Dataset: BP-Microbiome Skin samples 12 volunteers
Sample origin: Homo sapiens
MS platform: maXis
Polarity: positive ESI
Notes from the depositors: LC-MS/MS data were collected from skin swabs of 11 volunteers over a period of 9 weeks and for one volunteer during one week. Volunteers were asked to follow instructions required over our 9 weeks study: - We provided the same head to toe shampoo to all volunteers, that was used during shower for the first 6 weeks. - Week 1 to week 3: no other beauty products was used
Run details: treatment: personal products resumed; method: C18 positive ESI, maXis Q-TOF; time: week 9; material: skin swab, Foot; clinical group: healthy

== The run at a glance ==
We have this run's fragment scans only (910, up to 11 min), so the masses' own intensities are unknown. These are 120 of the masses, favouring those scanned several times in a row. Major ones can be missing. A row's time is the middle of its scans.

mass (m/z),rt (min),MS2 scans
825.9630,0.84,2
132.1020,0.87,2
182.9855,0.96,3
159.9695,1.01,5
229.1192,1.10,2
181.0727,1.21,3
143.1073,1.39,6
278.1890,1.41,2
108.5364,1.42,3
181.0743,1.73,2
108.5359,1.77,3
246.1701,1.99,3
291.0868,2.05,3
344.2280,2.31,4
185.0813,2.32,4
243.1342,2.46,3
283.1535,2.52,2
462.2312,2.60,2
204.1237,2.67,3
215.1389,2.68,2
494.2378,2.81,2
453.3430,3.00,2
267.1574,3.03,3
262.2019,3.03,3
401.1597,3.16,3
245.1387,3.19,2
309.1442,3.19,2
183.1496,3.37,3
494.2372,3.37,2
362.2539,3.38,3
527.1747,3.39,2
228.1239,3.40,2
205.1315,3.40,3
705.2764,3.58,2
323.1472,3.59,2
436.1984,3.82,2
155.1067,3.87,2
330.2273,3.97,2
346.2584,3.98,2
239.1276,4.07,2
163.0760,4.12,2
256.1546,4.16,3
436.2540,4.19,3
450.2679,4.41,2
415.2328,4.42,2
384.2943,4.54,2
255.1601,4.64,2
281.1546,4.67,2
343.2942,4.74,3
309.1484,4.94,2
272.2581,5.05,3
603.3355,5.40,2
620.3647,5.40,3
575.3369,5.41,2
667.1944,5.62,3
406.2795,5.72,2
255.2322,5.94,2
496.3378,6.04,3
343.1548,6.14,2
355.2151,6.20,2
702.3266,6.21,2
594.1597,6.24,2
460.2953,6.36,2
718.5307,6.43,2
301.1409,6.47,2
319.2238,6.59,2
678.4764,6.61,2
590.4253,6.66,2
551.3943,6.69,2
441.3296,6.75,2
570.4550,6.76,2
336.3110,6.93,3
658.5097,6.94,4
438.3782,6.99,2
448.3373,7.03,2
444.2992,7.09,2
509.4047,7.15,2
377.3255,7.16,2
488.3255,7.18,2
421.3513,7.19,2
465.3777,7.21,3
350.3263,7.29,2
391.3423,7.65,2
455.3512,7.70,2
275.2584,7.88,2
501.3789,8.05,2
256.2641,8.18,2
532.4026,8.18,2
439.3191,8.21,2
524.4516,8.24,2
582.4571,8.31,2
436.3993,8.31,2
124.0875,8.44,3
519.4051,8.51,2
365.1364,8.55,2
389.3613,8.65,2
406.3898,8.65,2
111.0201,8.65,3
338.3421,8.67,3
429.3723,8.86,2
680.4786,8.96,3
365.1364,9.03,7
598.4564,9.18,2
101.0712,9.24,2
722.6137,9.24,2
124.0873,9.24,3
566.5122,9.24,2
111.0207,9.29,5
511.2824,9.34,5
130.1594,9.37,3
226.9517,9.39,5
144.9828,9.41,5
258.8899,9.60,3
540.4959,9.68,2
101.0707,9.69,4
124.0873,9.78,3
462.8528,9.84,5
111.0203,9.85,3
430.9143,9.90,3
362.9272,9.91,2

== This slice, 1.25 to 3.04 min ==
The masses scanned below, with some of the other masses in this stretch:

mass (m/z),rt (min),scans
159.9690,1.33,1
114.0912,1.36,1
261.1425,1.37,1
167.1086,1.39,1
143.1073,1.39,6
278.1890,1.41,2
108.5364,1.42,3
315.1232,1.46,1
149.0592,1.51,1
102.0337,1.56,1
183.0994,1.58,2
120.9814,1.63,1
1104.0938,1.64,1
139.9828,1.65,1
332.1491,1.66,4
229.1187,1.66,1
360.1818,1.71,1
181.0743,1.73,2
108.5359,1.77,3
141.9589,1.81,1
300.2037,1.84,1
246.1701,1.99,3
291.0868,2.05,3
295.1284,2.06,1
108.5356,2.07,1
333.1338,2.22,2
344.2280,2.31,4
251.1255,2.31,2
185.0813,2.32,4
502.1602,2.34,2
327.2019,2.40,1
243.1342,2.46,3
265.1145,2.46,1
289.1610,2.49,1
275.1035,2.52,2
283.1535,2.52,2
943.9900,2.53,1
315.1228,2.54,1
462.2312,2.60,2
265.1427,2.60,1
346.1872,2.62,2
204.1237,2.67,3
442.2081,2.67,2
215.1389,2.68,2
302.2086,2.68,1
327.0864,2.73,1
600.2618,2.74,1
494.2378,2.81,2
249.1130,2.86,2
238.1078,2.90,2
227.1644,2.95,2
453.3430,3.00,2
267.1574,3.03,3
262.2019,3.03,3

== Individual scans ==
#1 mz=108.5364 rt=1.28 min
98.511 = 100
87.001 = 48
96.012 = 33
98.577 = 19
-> Likely inorganic or metal-containing ion. This scan alone may not settle the call.

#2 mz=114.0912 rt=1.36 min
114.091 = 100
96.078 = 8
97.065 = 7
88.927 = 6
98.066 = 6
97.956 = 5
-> Ion formula C6H12NO+; adduct and structure open.

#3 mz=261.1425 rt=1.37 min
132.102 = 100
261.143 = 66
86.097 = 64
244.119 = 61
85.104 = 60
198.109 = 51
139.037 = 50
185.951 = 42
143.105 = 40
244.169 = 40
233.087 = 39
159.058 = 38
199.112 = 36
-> Ion formula C11H21N2O5+; adduct and structure open. This scan alone may not settle the call. Much of the strong signal is not assigned to this ion.

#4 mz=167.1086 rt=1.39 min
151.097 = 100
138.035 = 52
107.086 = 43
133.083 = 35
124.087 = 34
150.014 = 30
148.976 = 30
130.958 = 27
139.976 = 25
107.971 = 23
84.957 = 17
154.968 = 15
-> Mass differences fit C2H4O2 to 107.086. By mass alone: 107.086 C8H11+.

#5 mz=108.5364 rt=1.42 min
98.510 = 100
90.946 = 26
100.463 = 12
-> Likely inorganic or metal-containing ion. This scan alone may not settle the call.

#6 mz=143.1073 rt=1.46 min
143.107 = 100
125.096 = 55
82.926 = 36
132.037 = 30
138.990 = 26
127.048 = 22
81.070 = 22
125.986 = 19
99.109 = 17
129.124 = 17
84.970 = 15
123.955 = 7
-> Ion formula C8H15O2+; adduct and structure open.

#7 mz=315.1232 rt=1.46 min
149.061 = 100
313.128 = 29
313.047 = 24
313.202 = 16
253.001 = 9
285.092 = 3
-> Ion formula probably C18H19O5+. This ion alone may not settle the call.
Annotated peaks:
149.061 C9H9O2+

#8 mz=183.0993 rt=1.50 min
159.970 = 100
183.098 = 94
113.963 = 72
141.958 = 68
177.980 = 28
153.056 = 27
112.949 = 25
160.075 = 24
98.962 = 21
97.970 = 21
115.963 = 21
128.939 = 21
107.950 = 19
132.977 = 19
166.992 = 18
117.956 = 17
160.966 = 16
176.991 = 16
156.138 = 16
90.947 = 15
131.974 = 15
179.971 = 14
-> Likely inorganic or metal-containing ion. This scan alone may not settle the call.

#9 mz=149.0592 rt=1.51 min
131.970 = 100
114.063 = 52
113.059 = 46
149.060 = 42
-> Ion formula probably C9H9O2+. This scan alone may not settle the call. Much of the strong signal is not assigned to this ion.

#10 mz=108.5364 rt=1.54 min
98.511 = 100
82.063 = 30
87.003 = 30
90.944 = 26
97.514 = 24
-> Likely inorganic or metal-containing ion. This scan alone may not settle the call.

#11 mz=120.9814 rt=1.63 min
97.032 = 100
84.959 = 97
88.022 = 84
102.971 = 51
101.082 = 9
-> Likely inorganic or metal-containing ion. This scan alone may not settle the call.

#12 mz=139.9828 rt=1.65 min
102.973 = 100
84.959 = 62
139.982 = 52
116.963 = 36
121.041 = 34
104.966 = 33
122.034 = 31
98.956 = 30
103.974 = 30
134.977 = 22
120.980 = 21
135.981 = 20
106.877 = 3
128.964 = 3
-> Likely inorganic or metal-containing ion. This scan alone may not settle the call.

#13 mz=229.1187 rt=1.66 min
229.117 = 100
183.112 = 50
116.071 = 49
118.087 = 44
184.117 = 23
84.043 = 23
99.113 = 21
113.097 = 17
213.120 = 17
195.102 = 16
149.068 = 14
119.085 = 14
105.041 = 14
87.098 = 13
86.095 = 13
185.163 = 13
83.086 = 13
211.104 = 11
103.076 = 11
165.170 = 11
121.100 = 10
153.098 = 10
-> Tentatively Pyroglutamylvaline, CC(C)C(NC(=O)C1CCC(=O)N1)C(=O)O or a related isomer (C10H16N2O4, [M+H]+).
Annotated peaks:
83.086 C6H11+
84.043 C4H6NO+
86.095 C5H12N+
103.076 C5H11O2+
113.097 C7H13O+
116.071 C5H10NO2+
118.087 C5H12NO2+
119.085 C9H11+
121.100 C9H13+
183.112 C9H15N2O2+
229.117 C10H17N2O4+ precursor
Chance of each structure for C10H16N2O4 [M+H]+:
43% Pyroglutamylvaline, CC(C)C(NC(=O)C1CCC(=O)N1)C(=O)O
57% other

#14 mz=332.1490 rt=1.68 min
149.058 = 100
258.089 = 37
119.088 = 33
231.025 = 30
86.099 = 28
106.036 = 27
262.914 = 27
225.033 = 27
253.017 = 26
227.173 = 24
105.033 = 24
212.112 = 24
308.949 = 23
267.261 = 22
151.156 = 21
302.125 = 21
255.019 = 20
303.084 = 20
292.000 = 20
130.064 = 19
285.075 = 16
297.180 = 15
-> Ion formula probably C18H22NO5+. Much of the strong signal is not assigned to this ion.

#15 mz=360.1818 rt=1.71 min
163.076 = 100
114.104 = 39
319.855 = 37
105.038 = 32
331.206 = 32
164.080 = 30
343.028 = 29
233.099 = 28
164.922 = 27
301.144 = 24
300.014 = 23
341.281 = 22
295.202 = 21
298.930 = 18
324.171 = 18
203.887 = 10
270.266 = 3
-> Ion formula probably C20H26NO5+. This scan alone may not settle the call. Much of the strong signal is not assigned to this ion.

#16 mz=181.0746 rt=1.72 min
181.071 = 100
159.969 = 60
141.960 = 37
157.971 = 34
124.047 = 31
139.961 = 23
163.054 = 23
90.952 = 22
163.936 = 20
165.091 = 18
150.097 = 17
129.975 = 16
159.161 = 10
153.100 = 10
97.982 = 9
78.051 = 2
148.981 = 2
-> Likely inorganic or metal-containing ion. This scan alone may not settle the call.

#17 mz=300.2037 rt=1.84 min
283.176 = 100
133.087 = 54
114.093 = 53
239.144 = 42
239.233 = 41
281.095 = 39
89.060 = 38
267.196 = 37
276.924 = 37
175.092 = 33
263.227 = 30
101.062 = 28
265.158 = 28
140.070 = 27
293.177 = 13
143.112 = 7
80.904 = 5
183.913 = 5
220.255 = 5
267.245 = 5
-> Ion formula probably C12H30NO7+. This scan alone may not settle the call. Much of the strong signal is not assigned to this ion.

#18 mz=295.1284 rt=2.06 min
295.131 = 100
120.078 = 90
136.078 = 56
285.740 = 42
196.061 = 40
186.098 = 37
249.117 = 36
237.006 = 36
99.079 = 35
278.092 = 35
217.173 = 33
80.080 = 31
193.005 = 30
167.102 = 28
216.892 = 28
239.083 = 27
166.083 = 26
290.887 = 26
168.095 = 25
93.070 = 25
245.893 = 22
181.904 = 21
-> Ion formula probably C14H19N2O5+. This scan alone may not settle the call.

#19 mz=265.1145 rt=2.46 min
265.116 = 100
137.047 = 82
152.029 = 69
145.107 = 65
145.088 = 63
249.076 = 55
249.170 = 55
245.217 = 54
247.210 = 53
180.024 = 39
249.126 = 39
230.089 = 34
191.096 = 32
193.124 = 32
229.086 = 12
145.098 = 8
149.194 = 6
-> Ion formula C11H18N2NaO4+; adduct and structure open. This ion alone may not settle the call. Much of the strong signal is not assigned to this ion.

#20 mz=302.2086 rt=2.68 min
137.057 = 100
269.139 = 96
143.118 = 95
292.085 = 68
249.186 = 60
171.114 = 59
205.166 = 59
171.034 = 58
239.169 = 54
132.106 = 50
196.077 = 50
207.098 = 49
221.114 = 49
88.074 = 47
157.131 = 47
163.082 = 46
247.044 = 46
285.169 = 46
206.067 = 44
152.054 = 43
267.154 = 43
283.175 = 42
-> Ion formula probably C14H28N3O4+. This spectrum alone may not be enough to confirm it. Much of the strong signal is not assigned to this ion.

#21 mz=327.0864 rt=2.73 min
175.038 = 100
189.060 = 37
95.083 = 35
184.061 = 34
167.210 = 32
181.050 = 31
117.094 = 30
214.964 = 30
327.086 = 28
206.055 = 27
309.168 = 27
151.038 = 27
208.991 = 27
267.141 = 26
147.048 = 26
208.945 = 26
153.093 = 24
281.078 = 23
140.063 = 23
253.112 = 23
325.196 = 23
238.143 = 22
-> Ion formula probably C18H15O6+. Much of the strong signal is not assigned to this ion.

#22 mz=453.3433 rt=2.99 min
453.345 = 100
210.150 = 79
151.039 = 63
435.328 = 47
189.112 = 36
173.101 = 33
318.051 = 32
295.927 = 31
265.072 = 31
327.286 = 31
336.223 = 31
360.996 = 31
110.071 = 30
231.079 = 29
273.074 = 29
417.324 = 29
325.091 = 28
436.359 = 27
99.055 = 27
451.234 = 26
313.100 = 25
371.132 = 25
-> Mass differences fit 2 H2O to 417.324. By mass alone: 99.055 C4H7N2O+.

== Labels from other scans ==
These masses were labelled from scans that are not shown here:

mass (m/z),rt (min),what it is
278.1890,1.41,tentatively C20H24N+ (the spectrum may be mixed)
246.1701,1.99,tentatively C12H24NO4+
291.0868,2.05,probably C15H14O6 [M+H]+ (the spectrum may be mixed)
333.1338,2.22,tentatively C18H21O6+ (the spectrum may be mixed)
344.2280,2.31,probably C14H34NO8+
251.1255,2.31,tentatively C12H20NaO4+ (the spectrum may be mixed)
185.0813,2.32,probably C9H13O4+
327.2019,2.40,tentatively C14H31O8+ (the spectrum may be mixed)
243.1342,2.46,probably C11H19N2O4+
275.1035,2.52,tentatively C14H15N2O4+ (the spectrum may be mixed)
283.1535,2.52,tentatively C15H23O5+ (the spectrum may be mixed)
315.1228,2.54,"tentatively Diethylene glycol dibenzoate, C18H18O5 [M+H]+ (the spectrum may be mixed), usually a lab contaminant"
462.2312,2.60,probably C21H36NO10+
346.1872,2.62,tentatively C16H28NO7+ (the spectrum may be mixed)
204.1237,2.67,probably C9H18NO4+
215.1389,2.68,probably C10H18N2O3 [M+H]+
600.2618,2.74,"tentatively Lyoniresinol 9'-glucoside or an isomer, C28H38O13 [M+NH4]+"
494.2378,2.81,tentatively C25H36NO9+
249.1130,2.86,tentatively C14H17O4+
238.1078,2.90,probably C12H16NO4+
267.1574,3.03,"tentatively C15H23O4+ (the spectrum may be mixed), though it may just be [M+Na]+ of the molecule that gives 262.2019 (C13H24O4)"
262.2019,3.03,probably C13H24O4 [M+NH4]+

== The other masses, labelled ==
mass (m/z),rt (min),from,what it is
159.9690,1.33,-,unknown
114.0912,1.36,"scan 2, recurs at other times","probably C6H12NO+ (perhaps background, or a peak's tail)"
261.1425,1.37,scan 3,probably C11H21N2O5+ (the spectrum may be mixed)
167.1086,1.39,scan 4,unknown
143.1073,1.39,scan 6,probably C8H15O2+
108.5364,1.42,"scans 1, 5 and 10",probably an inorganic or metal-containing ion
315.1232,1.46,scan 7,tentatively C18H19O5+
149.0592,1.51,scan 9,tentatively C9H9O2+ (the spectrum may be mixed)
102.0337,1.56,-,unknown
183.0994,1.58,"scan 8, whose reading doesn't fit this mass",unknown
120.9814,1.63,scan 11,probably an inorganic or metal-containing ion
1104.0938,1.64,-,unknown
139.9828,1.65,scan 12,probably an inorganic or metal-containing ion
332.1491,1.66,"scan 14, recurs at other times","tentatively C18H22NO5+ (the spectrum may be mixed) (perhaps background, or a peak's tail)"
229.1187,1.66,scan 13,"tentatively Pyroglutamylvaline or an isomer, C10H16N2O4 [M+H]+"
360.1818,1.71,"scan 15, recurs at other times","tentatively C20H26NO5+ (the spectrum may be mixed) (perhaps background, or a peak's tail)"
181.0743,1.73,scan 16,probably an inorganic or metal-containing ion
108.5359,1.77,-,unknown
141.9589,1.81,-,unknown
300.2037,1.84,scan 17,tentatively C12H30NO7+ (the spectrum may be mixed)
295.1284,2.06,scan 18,tentatively C14H19N2O5+
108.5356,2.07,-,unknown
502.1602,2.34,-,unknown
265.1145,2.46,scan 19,probably C11H18N2NaO4+ (the spectrum may be mixed)
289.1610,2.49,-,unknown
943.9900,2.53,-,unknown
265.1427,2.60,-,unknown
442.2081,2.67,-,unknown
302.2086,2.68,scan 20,tentatively C14H28N3O4+ (the spectrum may be mixed)
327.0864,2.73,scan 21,tentatively C18H15O6+ (the spectrum may be mixed)
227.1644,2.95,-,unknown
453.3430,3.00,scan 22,unknown